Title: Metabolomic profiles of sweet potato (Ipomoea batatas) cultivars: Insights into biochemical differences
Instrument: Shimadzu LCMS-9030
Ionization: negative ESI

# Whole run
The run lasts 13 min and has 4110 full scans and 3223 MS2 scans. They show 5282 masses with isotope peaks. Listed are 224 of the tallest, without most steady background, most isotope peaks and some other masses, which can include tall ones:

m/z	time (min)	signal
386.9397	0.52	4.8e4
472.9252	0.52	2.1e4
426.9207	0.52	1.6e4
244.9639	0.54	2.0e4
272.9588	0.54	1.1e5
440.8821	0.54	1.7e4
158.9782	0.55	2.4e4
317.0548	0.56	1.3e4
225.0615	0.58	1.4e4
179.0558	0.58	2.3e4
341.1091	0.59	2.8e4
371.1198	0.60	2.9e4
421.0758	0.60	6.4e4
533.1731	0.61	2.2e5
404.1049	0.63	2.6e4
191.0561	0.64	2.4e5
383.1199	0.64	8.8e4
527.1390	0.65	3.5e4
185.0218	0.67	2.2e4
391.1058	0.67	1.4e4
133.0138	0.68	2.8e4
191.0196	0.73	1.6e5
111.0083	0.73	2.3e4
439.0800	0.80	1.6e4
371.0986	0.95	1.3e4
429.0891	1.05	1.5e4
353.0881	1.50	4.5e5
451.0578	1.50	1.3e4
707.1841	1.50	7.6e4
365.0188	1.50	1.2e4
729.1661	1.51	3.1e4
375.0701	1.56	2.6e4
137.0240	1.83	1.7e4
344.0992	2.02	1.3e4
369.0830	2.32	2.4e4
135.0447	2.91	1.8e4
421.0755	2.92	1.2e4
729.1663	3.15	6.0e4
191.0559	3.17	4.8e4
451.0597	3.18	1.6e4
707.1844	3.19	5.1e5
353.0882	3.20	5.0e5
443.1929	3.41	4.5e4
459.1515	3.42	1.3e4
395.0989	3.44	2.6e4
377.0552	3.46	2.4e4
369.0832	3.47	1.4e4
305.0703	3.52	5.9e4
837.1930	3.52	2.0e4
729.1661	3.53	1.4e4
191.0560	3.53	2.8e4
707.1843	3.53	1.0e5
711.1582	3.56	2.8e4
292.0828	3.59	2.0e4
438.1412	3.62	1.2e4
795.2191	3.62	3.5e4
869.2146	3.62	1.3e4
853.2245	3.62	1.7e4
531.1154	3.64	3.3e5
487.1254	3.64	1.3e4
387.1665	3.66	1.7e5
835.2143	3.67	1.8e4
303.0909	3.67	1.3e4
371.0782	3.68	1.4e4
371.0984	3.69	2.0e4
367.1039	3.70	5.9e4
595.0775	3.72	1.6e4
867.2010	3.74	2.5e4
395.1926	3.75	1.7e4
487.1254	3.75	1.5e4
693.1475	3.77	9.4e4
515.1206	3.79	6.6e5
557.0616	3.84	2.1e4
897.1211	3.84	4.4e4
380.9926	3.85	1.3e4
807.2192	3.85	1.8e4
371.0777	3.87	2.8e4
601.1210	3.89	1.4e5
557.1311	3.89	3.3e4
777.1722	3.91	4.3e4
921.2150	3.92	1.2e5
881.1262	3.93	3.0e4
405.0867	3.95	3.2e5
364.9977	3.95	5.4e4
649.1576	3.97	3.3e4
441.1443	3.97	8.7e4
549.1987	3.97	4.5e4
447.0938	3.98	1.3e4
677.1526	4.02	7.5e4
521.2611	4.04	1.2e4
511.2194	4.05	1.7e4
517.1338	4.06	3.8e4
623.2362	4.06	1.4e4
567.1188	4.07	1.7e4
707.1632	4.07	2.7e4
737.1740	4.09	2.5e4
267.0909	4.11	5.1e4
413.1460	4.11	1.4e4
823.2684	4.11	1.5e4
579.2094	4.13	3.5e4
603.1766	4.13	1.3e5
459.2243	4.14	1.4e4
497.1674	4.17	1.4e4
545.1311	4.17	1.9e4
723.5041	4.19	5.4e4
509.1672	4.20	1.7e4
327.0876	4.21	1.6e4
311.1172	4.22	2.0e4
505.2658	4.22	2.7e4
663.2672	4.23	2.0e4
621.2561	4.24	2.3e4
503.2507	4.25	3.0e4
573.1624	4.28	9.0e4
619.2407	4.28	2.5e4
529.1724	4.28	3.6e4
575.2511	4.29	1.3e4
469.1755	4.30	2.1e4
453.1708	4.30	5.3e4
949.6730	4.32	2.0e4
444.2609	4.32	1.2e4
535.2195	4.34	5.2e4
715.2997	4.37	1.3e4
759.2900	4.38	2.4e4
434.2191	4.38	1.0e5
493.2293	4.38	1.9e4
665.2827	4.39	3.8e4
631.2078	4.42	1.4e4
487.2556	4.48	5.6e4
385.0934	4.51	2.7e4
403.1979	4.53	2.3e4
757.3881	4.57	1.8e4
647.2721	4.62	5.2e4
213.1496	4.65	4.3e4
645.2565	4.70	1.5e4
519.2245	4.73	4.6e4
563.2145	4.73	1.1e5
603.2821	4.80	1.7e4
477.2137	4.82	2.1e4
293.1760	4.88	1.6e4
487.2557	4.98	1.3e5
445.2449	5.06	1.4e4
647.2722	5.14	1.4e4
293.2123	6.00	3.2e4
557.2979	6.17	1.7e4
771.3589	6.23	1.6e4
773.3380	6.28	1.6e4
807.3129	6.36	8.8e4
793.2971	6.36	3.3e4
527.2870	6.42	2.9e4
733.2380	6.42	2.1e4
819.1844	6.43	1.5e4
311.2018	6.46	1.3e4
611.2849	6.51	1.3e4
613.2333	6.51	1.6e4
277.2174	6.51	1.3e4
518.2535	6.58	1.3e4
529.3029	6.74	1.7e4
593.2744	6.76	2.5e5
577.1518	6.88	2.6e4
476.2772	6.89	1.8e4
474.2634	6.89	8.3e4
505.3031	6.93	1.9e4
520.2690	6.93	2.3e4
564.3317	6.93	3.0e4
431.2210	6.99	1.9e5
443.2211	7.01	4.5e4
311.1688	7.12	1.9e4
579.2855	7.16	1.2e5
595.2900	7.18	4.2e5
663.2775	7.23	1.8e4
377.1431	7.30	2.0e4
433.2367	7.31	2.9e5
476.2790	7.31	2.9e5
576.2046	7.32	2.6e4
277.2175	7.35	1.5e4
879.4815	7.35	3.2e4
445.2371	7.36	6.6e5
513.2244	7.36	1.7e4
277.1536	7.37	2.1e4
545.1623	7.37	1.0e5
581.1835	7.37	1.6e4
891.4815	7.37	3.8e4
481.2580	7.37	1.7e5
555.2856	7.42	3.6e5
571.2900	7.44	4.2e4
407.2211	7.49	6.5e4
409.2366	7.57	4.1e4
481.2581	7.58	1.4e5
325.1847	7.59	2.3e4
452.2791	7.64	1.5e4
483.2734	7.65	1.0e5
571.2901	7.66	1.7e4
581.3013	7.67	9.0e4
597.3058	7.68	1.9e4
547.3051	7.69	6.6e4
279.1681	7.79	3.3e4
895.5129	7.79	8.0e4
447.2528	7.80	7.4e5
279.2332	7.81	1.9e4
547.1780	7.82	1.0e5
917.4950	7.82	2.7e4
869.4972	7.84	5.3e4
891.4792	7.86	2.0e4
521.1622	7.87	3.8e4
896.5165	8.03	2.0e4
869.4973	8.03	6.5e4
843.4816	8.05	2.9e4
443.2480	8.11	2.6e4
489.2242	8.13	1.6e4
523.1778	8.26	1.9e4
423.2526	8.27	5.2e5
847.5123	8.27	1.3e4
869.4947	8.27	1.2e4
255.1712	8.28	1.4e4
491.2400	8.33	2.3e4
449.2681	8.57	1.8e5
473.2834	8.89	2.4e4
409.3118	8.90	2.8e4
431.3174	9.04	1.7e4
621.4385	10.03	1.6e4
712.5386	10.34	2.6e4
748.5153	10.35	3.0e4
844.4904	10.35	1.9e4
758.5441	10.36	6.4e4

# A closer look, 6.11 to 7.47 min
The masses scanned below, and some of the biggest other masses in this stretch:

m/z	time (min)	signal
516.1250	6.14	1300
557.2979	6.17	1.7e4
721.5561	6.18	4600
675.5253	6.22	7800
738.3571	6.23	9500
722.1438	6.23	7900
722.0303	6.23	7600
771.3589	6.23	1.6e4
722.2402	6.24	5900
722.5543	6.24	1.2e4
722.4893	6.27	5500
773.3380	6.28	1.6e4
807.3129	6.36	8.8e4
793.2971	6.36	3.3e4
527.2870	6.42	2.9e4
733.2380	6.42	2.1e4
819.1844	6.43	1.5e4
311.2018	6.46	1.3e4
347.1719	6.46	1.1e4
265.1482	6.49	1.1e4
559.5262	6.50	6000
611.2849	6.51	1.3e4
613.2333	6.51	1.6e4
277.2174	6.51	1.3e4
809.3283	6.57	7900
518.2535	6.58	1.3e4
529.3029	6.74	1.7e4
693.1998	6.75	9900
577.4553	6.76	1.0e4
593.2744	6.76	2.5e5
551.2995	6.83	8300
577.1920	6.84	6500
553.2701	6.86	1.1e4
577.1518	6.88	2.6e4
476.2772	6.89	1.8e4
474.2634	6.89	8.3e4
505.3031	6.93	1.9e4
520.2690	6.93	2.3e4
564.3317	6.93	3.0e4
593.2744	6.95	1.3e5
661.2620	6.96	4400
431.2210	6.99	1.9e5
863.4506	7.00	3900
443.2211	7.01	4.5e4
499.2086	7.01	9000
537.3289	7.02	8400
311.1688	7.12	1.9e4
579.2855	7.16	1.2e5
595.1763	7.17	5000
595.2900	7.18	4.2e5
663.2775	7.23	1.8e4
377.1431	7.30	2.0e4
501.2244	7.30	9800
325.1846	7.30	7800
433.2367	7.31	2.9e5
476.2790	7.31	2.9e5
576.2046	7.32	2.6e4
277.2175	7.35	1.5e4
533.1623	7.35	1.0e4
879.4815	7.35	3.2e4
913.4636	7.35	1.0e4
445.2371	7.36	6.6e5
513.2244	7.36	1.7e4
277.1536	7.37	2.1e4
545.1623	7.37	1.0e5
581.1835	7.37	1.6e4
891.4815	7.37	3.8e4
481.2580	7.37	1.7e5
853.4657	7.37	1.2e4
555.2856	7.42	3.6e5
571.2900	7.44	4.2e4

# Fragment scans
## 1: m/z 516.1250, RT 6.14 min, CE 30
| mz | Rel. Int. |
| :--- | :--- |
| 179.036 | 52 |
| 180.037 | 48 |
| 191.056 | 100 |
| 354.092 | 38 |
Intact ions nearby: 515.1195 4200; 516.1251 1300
Ion formula C25H23O12-; adduct and structure open. What was isolated is the M+1 isotope of that ion.

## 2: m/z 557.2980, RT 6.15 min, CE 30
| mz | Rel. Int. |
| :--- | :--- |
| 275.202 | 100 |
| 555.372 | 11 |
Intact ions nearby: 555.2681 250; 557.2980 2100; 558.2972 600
Best ion formula, uncertain: C28H45O11-. This ion alone may not settle the call. Estimated probability 0.63.
Annotated peaks:
- 275.202 = C18H27O2-

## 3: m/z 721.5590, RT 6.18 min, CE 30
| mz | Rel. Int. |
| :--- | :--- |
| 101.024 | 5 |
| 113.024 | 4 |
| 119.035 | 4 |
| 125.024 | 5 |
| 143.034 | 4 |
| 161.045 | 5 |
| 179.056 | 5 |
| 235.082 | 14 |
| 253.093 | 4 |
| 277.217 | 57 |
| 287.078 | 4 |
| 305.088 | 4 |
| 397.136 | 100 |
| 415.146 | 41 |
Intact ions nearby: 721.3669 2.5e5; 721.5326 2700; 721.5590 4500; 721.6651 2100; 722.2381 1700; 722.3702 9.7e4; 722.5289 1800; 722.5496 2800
Fragments with one fitting formula: 161.045 C6H9O5-, 101.024 C4H5O3-. The spectrum may be mixed.

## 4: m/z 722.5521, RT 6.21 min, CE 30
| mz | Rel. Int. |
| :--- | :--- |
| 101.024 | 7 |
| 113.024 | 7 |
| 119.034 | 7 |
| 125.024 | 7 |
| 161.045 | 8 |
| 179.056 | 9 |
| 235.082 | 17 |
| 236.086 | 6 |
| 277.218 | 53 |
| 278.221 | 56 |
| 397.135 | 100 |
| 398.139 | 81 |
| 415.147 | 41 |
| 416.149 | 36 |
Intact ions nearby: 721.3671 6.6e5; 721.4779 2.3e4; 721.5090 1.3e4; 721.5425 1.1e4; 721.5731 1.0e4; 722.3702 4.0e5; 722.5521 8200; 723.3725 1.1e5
Fragments with one fitting formula: 125.024 C6H5O3-, 113.024 C5H5O3-, 101.024 C4H5O3-. The spectrum may be mixed.

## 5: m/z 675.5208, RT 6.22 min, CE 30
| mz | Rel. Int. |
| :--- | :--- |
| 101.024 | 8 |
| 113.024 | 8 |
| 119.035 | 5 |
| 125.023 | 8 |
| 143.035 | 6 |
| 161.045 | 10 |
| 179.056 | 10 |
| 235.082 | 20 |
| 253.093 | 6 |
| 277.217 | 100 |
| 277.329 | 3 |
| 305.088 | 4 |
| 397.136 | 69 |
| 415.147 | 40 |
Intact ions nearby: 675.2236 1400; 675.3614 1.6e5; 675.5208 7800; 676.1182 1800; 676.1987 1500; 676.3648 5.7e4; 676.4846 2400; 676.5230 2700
Fragments with one fitting formula: 143.035 C6H7O4-, 113.024 C5H5O3-, 101.024 C4H5O3-. The spectrum may be mixed.

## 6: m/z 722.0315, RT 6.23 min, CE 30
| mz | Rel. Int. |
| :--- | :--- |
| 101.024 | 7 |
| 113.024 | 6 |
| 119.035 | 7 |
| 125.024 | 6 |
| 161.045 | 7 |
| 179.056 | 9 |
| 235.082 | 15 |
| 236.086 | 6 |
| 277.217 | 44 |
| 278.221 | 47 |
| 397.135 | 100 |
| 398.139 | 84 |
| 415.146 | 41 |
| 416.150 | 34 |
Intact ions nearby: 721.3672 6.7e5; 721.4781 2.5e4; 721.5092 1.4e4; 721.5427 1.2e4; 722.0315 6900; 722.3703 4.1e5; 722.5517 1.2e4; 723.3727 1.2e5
Likely multiply charged ion. This ion alone may not settle the call. Estimated probability 0.90. The spectrum may be mixed.

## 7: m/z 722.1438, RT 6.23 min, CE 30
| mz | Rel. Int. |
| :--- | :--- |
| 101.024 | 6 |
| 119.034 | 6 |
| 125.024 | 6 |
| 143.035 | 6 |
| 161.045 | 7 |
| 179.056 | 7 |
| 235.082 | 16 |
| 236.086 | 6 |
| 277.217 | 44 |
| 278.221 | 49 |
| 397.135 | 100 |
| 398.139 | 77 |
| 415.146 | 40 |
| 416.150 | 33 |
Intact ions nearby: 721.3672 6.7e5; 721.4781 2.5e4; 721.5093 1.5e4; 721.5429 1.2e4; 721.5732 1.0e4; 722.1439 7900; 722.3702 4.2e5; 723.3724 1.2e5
Fragments with one fitting formula: 161.045 C6H9O5-, 143.035 C6H7O4-, 101.024 C4H5O3-. The spectrum may be mixed.

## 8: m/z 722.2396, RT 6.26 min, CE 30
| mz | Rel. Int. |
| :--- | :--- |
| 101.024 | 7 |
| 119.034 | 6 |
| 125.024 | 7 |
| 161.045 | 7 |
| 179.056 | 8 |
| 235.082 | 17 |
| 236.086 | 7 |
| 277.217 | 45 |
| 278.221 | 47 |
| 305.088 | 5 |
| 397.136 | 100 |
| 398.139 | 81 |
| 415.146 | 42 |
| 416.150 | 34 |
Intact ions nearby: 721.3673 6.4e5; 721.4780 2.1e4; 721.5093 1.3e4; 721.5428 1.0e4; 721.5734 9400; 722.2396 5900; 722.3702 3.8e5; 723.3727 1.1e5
Fragments with one fitting formula: 101.024 C4H5O3-. Tentative formulas, best first: C36H40N3O11S-, score 0.14. The spectrum may be mixed.

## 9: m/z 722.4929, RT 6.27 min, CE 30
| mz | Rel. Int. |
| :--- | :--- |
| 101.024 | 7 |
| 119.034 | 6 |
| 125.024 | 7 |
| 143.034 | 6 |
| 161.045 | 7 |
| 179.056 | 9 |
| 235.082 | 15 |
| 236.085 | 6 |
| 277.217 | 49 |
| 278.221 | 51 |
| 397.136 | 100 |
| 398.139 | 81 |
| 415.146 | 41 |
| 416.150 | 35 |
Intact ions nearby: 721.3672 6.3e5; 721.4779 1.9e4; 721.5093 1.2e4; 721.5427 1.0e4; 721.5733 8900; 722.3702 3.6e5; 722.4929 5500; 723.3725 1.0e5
Fragments with one fitting formula: 161.045 C6H9O5-, 125.024 C6H5O3-, 101.024 C4H5O3-. The spectrum may be mixed.

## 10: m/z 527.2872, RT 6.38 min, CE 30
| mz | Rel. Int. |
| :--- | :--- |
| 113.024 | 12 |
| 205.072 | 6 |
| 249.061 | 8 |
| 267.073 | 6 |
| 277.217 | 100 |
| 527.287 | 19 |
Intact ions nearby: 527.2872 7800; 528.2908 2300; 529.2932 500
Ion C27H43O10-, likely [M-H]- of C27H44O10; structure open. Estimated probability 0.97.
Chance of each structure for C27H44O10 [M-H]-:
- CCC=CCC=CCC=CCCCCCCCC(=O)OCC(O)COC1OC(C(=O)O)C(O)C(O)C1O (in silico) 13%
- other 87%
Annotated peaks:
- 113.024 = C5H5O3-
- 205.072 = C8H13O6-
- 249.061 = C9H13O8-
- 277.217 = C18H29O2-
- 527.287 = C27H43O10- (precursor)

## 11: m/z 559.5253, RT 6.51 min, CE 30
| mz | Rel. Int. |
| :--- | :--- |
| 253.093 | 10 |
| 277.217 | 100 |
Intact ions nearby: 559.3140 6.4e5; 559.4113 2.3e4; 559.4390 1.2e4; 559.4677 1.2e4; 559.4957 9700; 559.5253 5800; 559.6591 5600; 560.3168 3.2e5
Likely multiply charged ion. This ion alone may not settle the call. Estimated probability 0.90. The spectrum may be mixed.

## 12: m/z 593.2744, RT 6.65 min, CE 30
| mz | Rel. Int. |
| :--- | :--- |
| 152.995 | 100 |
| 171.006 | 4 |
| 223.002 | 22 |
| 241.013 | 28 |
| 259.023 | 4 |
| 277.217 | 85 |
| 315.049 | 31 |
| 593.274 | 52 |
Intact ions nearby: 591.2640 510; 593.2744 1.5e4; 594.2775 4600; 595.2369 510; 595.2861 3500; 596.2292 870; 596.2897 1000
[M-H]- of LPI 18:3, C27H47O12P (rule-based lipid annotation).
Annotated peaks:
- 152.995 = C3H6O5P-
- 277.217 = C18H29O2-
- 593.274 = C27H46O12P- (precursor)

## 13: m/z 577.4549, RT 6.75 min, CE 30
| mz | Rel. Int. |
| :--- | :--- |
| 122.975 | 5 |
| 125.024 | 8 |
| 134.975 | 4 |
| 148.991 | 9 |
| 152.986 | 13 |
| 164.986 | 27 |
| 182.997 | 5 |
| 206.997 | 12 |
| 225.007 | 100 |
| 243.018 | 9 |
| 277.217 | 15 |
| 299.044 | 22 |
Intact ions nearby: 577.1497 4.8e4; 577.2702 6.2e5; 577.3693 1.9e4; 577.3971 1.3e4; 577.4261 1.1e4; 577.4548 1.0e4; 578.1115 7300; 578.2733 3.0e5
Likely multiply charged ion. This ion alone may not settle the call. Estimated probability 0.90. The spectrum may be mixed.

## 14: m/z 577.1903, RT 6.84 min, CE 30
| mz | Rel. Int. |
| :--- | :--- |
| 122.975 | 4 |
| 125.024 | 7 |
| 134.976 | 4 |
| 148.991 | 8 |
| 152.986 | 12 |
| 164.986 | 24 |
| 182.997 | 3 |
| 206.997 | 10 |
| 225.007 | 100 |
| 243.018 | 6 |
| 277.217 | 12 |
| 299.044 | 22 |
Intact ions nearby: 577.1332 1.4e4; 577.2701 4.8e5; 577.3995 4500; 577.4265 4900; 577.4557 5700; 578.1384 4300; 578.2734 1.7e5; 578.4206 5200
Fragments with one fitting formula: 125.024 C6H5O3-. Tentative formulas, best first: C24H37N2O10S2-, score 0.37. The spectrum may be mixed.

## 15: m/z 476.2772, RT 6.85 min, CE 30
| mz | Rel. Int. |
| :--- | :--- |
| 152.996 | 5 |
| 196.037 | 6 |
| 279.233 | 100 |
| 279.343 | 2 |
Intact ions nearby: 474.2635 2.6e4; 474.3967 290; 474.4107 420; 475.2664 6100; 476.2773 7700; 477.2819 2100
LPE 18:2, C23H44NO7P, [M-H]-; lysophosphatidylethanolamine by its class-specific fragments.
Annotated peaks:
- 152.996 = C3H6O5P-
- 196.037 = C5H11NO5P-
- 279.233 = C18H31O2-

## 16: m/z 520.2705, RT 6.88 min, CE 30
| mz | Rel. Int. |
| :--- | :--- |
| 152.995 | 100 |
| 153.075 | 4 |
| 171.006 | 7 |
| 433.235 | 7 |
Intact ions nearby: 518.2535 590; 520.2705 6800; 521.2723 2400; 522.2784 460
Ion formula C24H43NO9P-; adduct and structure open. Estimated probability 1.00.
Annotated peaks:
- 152.995 = C3H6O5P-
- 171.006 = C3H8O6P-
- 433.235 = C21H38O7P- (loss of C3H5NO2)

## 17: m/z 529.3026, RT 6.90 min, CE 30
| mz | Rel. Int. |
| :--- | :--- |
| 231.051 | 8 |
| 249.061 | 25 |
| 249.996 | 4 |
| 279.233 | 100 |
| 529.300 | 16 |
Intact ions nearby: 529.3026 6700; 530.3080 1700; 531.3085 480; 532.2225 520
Ion formula C27H45O10-; adduct and structure open. Estimated probability 0.95.
Annotated peaks:
- 231.051 = C9H11O7-
- 249.061 = C9H13O8-
- 279.233 = C18H31O2-
- 529.300 = C27H45O10- (precursor)

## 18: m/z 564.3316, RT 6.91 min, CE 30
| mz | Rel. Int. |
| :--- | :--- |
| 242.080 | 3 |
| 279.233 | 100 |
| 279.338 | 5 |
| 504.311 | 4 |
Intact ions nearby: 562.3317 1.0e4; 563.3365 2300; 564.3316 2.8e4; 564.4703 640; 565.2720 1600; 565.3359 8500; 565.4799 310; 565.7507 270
Probably LPC 18:2, C26H50NO7P, as [M+HCOO]-. Estimated probability 0.72.
Annotated peaks:
- 279.233 = C18H31O2-

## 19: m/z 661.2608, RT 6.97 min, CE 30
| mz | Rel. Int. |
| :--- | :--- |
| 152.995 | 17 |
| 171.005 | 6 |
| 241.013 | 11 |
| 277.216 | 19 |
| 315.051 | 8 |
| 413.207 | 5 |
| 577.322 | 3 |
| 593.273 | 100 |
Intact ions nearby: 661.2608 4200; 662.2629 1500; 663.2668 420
Ion formula C28H47NaO14P-; adduct and structure open. Estimated probability 0.93. Likely class: Glycerophospholipids. This ion alone may not settle the call.
Annotated peaks:
- 277.216 = C18H29O2-
- 315.051 = C16H11O7-
- 593.273 = C27H46O12P- (loss of CHNaO2)

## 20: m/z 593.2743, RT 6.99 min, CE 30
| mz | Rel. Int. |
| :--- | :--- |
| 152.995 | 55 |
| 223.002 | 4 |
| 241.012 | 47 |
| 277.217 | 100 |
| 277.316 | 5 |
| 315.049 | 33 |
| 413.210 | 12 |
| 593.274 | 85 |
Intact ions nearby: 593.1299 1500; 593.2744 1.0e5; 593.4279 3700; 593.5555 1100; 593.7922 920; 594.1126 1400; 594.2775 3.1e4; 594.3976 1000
Lipid: LPI 18:3 (C27H47O12P, [M-H]-).
Annotated peaks:
- 152.995 = C3H6O5P-
- 241.012 = C6H10O8P-
- 277.217 = C18H29O2-
- 315.049 = C9H16O10P-
- 413.210 = C21H34O6P-
- 593.274 = C27H46O12P- (precursor)

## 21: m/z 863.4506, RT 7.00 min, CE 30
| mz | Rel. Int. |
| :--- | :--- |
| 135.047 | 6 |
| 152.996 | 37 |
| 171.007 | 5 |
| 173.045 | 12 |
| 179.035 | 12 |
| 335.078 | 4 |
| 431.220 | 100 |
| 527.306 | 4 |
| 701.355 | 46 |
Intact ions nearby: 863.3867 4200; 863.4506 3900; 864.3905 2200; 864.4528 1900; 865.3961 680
Best ion formula, uncertain: C42H73O14P2-. Estimated probability 0.74. The spectrum may be mixed.
Annotated peaks:
- 152.996 = C3H6O5P-
- 171.007 = C3H8O6P-
- 173.045 = C7H9O5-
- 179.035 = C9H7O4-
- 431.220 = C21H36O7P-
- 701.355 = C35H59O10P2-

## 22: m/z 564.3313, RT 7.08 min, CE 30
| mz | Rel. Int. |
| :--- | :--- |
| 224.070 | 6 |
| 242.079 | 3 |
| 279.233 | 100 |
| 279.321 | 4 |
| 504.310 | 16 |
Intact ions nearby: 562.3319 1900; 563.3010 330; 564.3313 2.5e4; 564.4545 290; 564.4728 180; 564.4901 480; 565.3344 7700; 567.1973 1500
[M+HCOO]- of LPC 18:2, C26H50NO7P (rule-based lipid annotation).
Annotated peaks:
- 224.070 = C7H15NO5P-
- 279.233 = C18H31O2-
- 504.310 = C25H47NO7P- (loss of C2H4O2)

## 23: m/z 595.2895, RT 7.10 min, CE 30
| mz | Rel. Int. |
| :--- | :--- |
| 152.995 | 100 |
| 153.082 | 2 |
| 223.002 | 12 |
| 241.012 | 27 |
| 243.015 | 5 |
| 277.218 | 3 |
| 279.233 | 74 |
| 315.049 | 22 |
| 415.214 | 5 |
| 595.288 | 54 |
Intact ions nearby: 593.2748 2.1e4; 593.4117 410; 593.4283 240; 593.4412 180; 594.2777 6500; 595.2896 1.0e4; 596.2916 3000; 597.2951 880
LPI 18:2, C27H49O12P, [M-H]-; lysophosphatidylinositol by its class-specific fragments.
Annotated peaks:
- 152.995 = C3H6O5P-
- 241.012 = C6H10O8P-
- 279.233 = C18H31O2-
- 595.288 = C27H48O12P- (precursor)

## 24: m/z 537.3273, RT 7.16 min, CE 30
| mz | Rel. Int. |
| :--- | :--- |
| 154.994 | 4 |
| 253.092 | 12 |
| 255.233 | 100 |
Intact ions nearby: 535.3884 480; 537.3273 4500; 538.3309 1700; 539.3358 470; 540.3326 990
Tentatively the lipid MGMG 16:0 (C25H48O9, [M+HCOO]-). Estimated probability 0.51.
Annotated peaks:
- 253.092 = C9H17O8-
- 255.233 = C16H31O2-

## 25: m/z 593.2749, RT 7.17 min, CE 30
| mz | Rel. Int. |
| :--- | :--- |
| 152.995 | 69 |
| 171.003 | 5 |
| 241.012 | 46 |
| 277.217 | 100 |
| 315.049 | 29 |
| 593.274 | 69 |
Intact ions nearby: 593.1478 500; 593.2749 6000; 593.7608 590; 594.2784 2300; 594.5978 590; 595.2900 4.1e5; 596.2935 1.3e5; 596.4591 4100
[M-H]- of LPI 18:3, C27H47O12P (rule-based lipid annotation). The chain is known only by its carbons and double bonds.
Annotated peaks:
- 152.995 = C3H6O5P-
- 241.012 = C6H10O8P-
- 277.217 = C18H29O2-
- 593.274 = C27H46O12P- (precursor)

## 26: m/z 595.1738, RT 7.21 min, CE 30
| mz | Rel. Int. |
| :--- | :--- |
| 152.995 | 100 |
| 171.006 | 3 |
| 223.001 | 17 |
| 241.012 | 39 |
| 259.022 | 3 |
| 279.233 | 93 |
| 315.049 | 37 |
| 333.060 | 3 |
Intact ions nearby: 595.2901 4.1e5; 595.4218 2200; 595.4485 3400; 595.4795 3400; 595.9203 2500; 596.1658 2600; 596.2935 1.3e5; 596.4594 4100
Tentative formulas, best first: C31H32O10P-, score 0.26. The spectrum may be mixed.

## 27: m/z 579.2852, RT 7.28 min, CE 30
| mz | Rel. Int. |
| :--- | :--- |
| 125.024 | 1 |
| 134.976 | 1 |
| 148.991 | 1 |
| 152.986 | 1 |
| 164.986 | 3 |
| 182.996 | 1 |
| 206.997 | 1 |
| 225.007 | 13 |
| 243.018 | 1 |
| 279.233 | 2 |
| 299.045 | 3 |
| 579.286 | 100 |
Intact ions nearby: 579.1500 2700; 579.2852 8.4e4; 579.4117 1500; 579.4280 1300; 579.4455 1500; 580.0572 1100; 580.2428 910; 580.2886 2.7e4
Probably SQMG 18:2, C27H48O11S, as [M-H]-. Estimated probability 0.73.
Annotated peaks:
- 125.024 = C6H5O3-
- 134.976 = C3H3O4S-
- 148.991 = C4H5O4S-
- 152.986 = C3H5O5S-
- 164.986 = C4H5O5S-
- 182.996 = C4H7O6S-
- 206.997 = C6H7O6S-
- 225.007 = C6H9O7S-
- 243.018 = C6H11O8S-
- 279.233 = C18H31O2-
- 579.286 = C27H47O11S- (precursor)

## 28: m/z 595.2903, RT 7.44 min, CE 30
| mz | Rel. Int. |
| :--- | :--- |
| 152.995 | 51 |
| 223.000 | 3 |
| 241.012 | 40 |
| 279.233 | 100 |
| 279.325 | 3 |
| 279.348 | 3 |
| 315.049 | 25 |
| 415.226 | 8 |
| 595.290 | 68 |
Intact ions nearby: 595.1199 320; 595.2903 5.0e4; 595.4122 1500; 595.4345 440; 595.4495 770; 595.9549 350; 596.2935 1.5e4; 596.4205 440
[M-H]- of LPI 18:2, C27H49O12P (rule-based lipid annotation). Double-bond position and branching are not determined.
Annotated peaks:
- 152.995 = C3H6O5P-
- 241.012 = C6H10O8P-
- 279.233 = C18H31O2-
- 415.226 = C21H36O6P-
- 595.290 = C27H48O12P- (precursor)

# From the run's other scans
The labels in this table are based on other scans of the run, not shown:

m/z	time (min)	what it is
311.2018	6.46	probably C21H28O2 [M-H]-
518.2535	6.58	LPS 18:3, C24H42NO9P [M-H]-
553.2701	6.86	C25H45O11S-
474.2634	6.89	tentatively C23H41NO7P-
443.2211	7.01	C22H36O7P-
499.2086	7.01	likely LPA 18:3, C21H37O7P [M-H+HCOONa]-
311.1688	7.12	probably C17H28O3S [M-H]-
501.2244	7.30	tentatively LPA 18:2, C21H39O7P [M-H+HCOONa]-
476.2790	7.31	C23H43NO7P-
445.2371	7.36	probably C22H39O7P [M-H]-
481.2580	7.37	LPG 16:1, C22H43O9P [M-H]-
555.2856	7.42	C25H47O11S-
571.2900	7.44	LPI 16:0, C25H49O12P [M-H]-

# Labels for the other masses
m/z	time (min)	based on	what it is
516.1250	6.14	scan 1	perhaps an isotope peak of C25H23O12-
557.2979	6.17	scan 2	tentatively C28H45O11-
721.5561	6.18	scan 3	not assigned
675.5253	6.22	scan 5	not assigned
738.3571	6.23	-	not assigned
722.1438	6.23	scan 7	not assigned
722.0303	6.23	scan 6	probably a multiply charged ion
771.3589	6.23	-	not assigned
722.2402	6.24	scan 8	not assigned
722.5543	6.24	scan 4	not assigned
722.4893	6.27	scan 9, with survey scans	probably an isotope peak of 721.4780
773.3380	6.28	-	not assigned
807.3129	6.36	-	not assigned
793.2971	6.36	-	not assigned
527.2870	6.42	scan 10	probably C27H44O10 [M-H]-
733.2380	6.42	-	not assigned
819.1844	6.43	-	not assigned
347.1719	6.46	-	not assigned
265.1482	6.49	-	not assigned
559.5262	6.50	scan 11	probably a multiply charged ion
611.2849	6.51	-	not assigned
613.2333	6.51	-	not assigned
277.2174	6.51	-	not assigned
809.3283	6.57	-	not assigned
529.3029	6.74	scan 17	C27H45O10-
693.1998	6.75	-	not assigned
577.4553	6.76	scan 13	probably a multiply charged ion
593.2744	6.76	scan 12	LPI 18:3, C27H47O12P [M-H]-
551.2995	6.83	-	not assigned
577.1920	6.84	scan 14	not assigned
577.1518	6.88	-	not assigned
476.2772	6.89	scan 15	LPE 18:2, C23H44NO7P [M-H]-
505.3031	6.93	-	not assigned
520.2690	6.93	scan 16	C24H43NO9P-
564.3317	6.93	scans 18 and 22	likely LPC 18:2, C26H50NO7P [M+HCOO]-
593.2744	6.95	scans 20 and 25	LPI 18:3, C27H47O12P [M-H]-
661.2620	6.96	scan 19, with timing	probably [M-H+HCOONa]- of the molecule that gives 593.2744 (LPI 18:3)
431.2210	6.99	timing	probably [M-H]- of the molecule that gives 499.2086 (likely LPA 18:3)
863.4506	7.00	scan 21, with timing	probably [2M-H]- of the molecule that gives 499.2086 (likely LPA 18:3)
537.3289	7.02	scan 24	tentatively MGMG 16:0, C25H48O9 [M+HCOO]-
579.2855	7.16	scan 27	likely SQMG 18:2, C27H48O11S [M-H]-
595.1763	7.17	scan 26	not assigned
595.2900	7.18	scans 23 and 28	LPI 18:2, C27H49O12P [M-H]-
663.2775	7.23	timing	probably [M-H+HCOONa]- of the molecule that gives 595.2900 (LPI 18:2)
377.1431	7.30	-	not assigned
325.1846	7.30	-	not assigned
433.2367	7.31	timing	probably [M-H]- of the molecule that gives 501.2244 (tentatively LPA 18:2)
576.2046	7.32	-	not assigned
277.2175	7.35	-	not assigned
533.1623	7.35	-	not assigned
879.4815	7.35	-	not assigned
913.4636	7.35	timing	probably [2M+Na-2H]- of the molecule that gives 445.2371 (C22H39O7P)
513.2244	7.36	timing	probably [M-H+HCOONa]- of the molecule that gives 445.2371 (C22H39O7P)
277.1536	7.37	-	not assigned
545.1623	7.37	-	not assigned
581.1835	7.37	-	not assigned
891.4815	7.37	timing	probably [2M-H]- of the molecule that gives 445.2371 (C22H39O7P)
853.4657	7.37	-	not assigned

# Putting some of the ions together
- At 6.95 min, 2 masses probably come from one molecule, LPI 18:3 (C27H47O12P): 593.2744 [M-H]- and 661.2620 [M-H+HCOONa]-.
- At 7.01 min, 3 masses probably come from one molecule, likely LPA 18:3 (C21H37O7P): 499.2086 [M-H+HCOONa]-, 431.2210 [M-H]- and 863.4506 [2M-H]-.
- At 7.18 min, 2 masses probably come from one molecule, LPI 18:2 (C27H49O12P): 595.2900 [M-H]- and 663.2775 [M-H+HCOONa]-.
- At 7.30 min, 2 masses probably come from one molecule, tentatively LPA 18:2 (C21H39O7P): 501.2244 [M-H+HCOONa]- and 433.2367 [M-H]-.
- At 7.36 min, 4 masses probably come from one molecule, C22H39O7P: 445.2371 [M-H]-, 513.2244 [M-H+HCOONa]-, 891.4815 [2M-H]- and 913.4636 [2M+Na-2H]-.